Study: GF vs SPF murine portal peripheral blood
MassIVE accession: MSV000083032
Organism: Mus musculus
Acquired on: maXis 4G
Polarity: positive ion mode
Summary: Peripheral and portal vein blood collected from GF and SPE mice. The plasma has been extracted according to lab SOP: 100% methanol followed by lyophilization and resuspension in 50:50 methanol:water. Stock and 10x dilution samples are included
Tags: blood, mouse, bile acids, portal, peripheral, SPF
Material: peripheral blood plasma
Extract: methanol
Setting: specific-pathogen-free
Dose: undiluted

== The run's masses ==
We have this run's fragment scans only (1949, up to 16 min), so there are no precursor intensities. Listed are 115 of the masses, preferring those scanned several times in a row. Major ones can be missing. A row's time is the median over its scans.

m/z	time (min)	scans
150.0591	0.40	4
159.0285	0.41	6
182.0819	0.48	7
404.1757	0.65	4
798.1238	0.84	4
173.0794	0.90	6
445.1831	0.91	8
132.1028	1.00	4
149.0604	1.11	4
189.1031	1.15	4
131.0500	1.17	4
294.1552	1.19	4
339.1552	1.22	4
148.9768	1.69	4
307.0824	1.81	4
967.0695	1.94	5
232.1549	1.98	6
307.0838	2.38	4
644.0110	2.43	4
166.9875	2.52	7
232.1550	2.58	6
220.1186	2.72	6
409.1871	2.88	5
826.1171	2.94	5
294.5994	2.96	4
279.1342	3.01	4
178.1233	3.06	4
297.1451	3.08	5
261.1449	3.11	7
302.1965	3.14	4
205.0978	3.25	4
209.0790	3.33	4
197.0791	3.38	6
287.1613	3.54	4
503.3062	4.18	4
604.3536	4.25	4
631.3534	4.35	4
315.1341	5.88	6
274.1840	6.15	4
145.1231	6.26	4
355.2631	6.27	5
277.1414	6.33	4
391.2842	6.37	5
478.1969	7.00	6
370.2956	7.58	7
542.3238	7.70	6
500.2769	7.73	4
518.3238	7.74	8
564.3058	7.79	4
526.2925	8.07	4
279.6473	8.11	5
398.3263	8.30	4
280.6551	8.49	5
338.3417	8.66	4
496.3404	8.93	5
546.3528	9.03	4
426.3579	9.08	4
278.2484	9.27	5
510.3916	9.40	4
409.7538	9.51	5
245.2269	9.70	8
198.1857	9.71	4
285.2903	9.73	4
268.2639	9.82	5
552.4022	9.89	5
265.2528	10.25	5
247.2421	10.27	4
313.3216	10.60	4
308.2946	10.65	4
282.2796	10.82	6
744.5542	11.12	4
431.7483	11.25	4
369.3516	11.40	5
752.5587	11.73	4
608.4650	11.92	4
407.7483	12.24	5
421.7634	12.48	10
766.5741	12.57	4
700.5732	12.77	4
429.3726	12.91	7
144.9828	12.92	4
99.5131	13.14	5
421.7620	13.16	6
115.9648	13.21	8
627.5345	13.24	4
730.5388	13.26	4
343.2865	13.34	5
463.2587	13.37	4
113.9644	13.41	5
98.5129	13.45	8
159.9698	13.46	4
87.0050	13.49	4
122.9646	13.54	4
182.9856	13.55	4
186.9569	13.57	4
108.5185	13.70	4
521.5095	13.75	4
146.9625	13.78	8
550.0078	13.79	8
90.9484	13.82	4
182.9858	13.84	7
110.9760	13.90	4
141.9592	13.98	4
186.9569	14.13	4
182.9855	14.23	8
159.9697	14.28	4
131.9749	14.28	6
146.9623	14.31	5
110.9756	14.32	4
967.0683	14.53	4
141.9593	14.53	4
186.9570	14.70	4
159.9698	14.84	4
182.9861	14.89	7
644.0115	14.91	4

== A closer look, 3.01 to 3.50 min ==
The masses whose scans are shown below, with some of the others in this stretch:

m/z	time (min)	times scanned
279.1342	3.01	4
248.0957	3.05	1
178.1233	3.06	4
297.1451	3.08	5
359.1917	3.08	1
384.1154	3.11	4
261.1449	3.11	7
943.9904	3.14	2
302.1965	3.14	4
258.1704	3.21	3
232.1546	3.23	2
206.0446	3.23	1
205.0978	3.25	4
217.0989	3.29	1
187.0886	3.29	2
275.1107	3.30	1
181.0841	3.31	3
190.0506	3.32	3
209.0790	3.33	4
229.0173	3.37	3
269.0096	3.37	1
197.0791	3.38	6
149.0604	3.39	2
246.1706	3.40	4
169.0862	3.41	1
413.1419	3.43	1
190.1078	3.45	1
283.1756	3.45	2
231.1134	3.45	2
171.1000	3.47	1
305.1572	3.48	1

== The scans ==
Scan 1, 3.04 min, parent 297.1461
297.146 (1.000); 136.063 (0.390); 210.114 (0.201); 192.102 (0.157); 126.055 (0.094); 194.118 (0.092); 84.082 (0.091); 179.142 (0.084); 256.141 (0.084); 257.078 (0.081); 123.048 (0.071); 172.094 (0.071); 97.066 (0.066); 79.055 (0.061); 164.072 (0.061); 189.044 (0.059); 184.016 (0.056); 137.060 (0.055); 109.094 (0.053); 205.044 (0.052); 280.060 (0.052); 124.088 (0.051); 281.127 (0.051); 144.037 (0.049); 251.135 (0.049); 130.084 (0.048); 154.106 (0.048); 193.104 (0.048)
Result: Ion formula probably C14H21N2O5+. A better scan would help confirm this.

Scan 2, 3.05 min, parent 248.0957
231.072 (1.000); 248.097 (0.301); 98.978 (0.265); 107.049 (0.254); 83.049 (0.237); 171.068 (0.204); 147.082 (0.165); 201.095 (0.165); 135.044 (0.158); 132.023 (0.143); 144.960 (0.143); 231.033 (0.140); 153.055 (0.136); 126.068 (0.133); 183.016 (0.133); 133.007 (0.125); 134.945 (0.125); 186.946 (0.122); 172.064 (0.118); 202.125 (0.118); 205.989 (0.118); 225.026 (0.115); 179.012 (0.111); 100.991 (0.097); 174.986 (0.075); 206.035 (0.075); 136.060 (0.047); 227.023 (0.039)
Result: Precursor loses NH3 to 231.072.

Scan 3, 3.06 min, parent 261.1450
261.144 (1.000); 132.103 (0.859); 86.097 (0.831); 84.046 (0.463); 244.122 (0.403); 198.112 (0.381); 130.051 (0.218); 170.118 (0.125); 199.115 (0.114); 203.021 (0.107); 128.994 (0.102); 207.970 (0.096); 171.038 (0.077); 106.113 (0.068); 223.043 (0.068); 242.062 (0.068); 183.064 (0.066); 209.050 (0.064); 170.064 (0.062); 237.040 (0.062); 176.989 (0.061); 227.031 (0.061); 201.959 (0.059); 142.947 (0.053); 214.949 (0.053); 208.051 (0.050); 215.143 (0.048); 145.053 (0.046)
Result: Precursor loses C5H7NO3 to 132.103. By mass alone: 132.103 C6H14NO2+, 130.051 C5H8NO3+, 86.097 C5H12N+. Often a marker: 86.097 (leucine or isoleucine immonium); isomers are possible.

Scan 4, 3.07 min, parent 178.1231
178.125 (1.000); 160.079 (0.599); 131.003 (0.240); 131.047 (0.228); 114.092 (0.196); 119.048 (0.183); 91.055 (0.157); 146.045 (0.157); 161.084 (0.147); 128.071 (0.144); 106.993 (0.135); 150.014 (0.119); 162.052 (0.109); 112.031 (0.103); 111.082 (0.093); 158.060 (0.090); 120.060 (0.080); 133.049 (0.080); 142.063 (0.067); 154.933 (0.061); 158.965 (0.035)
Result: By mass alone: 114.092 C6H12NO+, 91.055 C7H7+. Often a marker: 91.055 (benzyl or tropylium); isomers are possible.

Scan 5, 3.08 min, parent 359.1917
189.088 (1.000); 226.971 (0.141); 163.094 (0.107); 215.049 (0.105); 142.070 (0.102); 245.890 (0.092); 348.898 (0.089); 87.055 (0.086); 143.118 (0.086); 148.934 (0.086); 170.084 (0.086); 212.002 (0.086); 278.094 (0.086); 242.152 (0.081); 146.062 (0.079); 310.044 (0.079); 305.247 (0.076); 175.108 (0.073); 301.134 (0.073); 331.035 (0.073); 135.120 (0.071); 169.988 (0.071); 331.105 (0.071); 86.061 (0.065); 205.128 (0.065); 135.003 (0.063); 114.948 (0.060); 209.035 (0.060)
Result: By mass alone: 87.055 C3H7N2O+, 86.061 C4H8NO+.

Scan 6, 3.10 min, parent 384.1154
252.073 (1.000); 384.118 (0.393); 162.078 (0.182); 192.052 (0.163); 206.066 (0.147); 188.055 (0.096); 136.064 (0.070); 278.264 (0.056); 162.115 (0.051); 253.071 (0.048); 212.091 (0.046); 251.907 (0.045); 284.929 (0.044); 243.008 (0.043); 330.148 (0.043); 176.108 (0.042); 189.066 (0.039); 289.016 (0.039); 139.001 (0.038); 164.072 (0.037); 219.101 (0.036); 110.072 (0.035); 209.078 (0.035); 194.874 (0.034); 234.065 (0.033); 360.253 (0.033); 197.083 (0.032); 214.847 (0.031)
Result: Tentative: S-N6-succinyladenosine (C14H17N5O8, [M+H]+), O=C(O)CC(Nc1ncnc2c1ncn2C1OC(CO)C(O)C1O)C(=O)O, or a close isomer. Belongs to Purine nucleosides.
Fragment ions: m/z 206.066 C7H12NO6+; m/z 384.118 precursor

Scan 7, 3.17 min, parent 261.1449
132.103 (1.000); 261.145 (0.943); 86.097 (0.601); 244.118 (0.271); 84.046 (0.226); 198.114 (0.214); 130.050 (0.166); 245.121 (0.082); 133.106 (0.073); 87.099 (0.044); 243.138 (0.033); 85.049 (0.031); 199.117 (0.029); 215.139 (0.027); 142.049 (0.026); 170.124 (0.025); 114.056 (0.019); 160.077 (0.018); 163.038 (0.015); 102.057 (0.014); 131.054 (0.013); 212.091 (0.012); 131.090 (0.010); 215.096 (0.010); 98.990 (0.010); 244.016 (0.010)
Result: Neutral formula C11H20N2O5 ([M+H]+); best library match gamma-Glutamylleucine, SMILES CC(C)CC(NC(=O)CCC(N)C(=O)O)C(=O)O. A positional isomer or stereoisomer could give the same spectrum.
Fragment ions: m/z 84.046 C4H6NO+; m/z 86.097 C5H12N+; m/z 130.050 C5H8NO3+; m/z 132.103 C6H14NO2+; m/z 198.114 C10H16NO3+; m/z 261.145 precursor

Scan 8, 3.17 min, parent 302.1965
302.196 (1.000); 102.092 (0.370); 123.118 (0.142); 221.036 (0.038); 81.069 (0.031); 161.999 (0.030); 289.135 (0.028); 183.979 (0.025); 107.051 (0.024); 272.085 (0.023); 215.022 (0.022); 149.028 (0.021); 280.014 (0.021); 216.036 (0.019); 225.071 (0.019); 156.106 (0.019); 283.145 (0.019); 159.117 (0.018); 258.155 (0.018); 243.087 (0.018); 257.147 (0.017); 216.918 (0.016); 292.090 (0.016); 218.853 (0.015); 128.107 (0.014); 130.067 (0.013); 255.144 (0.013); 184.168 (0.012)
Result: Ion formula C15H28NO5+; adduct and structure open.
Fragment ions: m/z 102.092 C5H12NO+; m/z 123.118 C9H15+; m/z 159.117 C12H15+; m/z 302.196 precursor
Possible structures for C15H27NO5 [M+H]+ (probability): 15% CCON1C(C)(C)CC(OC(=O)CCC(=O)O)CC1(C)C; 13% CC1(C)CC(OC(=O)CCC(=O)O)CC(C)(C)N1CCO; 72% something else

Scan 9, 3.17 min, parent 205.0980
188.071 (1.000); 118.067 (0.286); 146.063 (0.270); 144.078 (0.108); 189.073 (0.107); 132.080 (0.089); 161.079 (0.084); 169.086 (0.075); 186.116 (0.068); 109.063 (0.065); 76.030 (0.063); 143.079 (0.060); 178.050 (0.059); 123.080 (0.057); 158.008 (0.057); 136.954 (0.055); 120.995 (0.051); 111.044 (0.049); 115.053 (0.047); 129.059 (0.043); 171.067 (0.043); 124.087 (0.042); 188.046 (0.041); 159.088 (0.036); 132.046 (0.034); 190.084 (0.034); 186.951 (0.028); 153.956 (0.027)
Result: C11H13N2O2+; most likely C11H12N2O2 as [M+H]+. No structure assigned. A better scan would help confirm this.
Fragment ions: m/z 111.044 C6H7O2+; m/z 123.080 C8H11O+; m/z 188.071 C11H10NO2+
Possible structures for C11H12N2O2 [M+H]+ (probability): 45% Tryptophan, NC(Cc1c[nH]c2ccccc12)C(=O)O; 3% 2-(1H-indol-3-ylmethylamino)acetic acid, O=C(O)CNCc1c[nH]c2ccccc12; 52% something else

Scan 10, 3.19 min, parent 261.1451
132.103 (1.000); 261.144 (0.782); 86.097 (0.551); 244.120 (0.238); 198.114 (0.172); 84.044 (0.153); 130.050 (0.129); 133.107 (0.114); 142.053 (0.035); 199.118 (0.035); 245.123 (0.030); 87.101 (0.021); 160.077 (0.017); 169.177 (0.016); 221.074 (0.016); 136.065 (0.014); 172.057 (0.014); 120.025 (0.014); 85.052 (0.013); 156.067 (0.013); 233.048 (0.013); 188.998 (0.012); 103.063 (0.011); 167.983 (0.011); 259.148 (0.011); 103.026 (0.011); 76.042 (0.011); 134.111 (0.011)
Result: Level 2: gamma-Glutamylleucine | C11H20N2O5 | [M+H]+ | C(C(C)C)C(NC(=O)CCC(N)C(=O)O)C(=O)O Regioisomers cannot be ruled out by MS2.
Fragment ions: m/z 84.044 C4H6NO+; m/z 86.097 C5H12N+; m/z 130.050 C5H8NO3+; m/z 132.103 C6H14NO2+; m/z 198.114 C10H16NO3+; m/z 244.120 C11H18NO5+; m/z 261.144 precursor

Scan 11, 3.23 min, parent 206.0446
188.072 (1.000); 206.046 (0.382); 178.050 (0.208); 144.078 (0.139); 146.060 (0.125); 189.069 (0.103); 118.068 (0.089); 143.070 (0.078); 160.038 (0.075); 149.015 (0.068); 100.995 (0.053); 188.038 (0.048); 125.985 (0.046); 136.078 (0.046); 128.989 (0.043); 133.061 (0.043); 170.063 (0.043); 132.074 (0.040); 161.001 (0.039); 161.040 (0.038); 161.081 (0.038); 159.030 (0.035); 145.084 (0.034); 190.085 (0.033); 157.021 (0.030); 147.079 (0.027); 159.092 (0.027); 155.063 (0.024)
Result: Ion formula probably C10H8NO4+. This spectrum alone may not be enough to confirm it. Some main peaks are unassigned, so the spectrum may be mixed.

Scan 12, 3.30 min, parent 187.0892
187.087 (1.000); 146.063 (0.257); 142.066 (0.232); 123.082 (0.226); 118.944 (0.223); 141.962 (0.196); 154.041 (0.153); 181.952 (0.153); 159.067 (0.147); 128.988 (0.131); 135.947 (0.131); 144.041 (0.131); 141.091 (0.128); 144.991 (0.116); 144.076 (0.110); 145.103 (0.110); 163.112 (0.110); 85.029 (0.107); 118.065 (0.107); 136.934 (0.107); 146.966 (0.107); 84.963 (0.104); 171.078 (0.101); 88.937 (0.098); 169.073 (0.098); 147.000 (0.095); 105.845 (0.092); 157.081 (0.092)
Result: By mass alone: 142.066 C10H8N+.

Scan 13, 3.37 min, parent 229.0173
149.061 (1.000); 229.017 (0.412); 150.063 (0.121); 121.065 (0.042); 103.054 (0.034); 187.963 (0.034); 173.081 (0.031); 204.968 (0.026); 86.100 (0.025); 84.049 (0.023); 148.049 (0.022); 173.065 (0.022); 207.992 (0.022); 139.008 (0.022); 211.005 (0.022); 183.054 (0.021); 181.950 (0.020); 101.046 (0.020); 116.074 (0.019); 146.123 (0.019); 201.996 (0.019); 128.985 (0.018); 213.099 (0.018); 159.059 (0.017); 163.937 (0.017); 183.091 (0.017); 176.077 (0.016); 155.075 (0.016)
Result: Precursor loses SO3 to 149.061. Ranked ion formulas (unconfirmed): C10H11ClO2P+, score 0.15; C9H9O5S+, score 0.11.

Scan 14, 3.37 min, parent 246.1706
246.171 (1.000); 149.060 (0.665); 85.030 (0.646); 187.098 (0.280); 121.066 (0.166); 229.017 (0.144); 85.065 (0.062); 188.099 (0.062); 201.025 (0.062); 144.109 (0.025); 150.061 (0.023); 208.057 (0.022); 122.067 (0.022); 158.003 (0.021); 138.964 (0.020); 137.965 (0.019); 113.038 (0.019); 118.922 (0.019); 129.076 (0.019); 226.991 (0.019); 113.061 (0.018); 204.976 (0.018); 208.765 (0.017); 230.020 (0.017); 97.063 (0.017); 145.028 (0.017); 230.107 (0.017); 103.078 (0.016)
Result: Ion formula probably C12H24NO4+.

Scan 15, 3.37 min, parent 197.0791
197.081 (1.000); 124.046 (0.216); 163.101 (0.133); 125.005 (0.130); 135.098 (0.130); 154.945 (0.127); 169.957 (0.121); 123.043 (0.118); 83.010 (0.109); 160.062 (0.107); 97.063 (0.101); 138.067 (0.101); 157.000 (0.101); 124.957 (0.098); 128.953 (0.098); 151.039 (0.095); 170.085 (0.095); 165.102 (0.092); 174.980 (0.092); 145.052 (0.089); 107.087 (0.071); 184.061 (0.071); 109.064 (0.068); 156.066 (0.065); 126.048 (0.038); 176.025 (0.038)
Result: Precursor loses C2H6O to 151.039. By mass alone: 145.052 C7H5N4+, 138.067 C6H8N3O+.

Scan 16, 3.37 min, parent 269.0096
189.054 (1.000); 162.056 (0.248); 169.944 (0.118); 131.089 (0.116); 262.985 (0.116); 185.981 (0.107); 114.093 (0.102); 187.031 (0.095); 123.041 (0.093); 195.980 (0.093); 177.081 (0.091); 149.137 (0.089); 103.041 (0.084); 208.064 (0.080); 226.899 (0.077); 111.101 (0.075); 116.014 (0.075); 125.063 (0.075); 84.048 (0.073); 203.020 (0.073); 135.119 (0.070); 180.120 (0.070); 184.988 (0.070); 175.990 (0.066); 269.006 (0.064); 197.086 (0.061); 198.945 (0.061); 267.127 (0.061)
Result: Precursor loses SO3 to 189.054.

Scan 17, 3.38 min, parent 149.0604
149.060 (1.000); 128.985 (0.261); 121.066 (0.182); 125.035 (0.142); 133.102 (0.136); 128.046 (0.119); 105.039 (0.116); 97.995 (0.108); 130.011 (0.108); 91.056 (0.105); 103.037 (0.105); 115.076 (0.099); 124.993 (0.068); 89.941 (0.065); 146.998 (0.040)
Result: Precursor loses CO to 121.066.

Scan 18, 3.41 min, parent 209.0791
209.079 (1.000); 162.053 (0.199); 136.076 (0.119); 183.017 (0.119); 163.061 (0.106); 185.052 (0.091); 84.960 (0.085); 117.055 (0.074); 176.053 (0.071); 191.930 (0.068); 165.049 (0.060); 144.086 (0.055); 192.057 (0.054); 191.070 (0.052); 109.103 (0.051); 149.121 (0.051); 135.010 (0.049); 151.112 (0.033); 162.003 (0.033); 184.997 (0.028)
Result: Precursor loses H2O to 191.070. By mass alone: 117.055 C5H9O3+.

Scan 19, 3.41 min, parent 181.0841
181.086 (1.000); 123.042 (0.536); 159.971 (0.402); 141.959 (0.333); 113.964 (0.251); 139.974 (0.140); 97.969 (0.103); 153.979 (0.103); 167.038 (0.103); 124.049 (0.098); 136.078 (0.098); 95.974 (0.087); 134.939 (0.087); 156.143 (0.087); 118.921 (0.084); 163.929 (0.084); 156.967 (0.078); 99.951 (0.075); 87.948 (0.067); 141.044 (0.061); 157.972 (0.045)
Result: Likely inorganic or metal-containing ion. A better scan would help confirm this.

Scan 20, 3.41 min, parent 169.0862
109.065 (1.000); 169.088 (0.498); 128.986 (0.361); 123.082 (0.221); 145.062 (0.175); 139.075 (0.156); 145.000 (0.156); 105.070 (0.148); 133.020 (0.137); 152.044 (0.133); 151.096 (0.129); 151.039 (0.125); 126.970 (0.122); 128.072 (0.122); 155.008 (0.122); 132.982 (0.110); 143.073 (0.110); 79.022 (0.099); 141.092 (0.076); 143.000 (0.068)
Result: Ion formula probably C9H13O3+.

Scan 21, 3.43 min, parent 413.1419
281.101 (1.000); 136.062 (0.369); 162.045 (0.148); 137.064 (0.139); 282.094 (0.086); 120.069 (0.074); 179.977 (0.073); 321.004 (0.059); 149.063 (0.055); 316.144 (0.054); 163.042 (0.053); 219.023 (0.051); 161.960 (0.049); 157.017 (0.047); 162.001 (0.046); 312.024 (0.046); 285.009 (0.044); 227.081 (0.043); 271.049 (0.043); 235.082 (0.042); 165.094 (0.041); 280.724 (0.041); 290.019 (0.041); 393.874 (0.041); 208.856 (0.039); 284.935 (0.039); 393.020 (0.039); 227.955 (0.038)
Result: Likely N6-Threonylcarbamoyladenosine, CC(O)C(NC(=O)Nc1ncnc2c1ncn2C1OC(CO)C(O)C1O)C(=O)O (C15H20N6O8, [M+H]+). Class: Purine nucleosides.
Fragment ions: m/z 136.062 C5H6N5+ protonated adenine; m/z 235.082 C9H15O7+; m/z 281.101 C10H13N6O4+; m/z 282.094 C8H16N3O8+
Possible structures for C15H20N6O8 [M+H]+ (probability): 79% N6-Threonylcarbamoyladenosine, CC(O)C(NC(=O)Nc1ncnc2c1ncn2C1OC(CO)C(O)C1O)C(=O)O; 6% CC(O)C(NC(=O)Nc1ncnc2c1ncn2C1(CO)OCC(O)C1O)C(=O)O; 3% CC(O)C(NC(=O)Nc1ncnc2c1ncn2C1(O)COC(CO)C1O)C(=O)O; 12% something else

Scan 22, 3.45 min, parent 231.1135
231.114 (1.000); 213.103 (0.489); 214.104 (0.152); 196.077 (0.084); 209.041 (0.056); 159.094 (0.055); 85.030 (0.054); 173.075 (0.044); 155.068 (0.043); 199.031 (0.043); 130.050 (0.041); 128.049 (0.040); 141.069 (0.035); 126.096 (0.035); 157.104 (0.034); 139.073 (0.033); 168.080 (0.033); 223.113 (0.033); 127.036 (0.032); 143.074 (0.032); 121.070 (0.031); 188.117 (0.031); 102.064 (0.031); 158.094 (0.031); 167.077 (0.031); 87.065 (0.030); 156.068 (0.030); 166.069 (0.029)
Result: Ion formula probably C13H15N2O2+.
Fragment ions: m/z 128.049 C9H6N+; m/z 196.077 C13H10NO+; m/z 213.103 C13H13N2O+; m/z 231.114 precursor

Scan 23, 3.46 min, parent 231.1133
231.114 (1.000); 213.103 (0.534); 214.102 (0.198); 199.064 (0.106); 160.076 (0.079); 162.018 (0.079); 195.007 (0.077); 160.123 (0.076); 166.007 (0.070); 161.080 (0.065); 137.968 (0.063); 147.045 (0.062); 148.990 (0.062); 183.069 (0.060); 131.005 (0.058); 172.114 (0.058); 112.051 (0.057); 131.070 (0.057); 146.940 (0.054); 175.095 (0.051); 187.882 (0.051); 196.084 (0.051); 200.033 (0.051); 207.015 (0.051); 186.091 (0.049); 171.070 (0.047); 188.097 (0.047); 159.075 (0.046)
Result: C13H15N2O2+; most likely C13H14N2O2 as [M+H]+. No structure assigned.

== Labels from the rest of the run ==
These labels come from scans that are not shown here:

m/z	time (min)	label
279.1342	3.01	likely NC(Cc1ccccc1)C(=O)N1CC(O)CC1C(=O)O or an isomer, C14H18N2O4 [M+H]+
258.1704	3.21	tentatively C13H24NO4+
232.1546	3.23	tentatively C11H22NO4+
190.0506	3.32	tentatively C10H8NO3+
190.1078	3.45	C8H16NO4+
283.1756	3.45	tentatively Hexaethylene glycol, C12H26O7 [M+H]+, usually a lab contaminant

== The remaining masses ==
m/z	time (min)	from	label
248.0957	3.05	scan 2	unknown
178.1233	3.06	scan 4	unknown
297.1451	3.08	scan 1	tentatively C14H21N2O5+
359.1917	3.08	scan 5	unknown
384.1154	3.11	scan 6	tentatively S-N6-succinyladenosine or an isomer, C14H17N5O8 [M+H]+
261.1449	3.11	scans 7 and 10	putatively gamma-Glutamylleucine or an isomer, C11H20N2O5 [M+H]+
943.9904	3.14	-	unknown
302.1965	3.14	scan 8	C15H28NO5+
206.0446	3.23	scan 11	tentatively C10H8NO4+ (the spectrum may be mixed)
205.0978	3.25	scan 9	probably C11H12N2O2 [M+H]+
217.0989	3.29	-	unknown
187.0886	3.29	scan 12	unknown
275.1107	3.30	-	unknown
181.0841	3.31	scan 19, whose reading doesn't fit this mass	unknown
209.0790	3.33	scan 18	unknown
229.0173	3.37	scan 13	unknown
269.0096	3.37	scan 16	unknown
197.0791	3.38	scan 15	unknown
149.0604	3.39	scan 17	unknown
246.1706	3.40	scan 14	tentatively C12H24NO4+
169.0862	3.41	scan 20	tentatively C9H13O3+
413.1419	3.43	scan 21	likely N6-Threonylcarbamoyladenosine, C15H20N6O8 [M+H]+
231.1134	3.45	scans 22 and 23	probably C13H14N2O2 [M+H]+
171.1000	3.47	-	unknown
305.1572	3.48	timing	probably [M+Na]+ of the molecule that gives 283.1756 (tentatively Hexaethylene glycol), usually a lab contaminant

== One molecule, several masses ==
- At 3.45 min, 2 masses probably come from one molecule, tentatively Hexaethylene glycol (C12H26O7), usually a lab contaminant: 283.1756 [M+H]+ and 305.1572 [M+Na]+.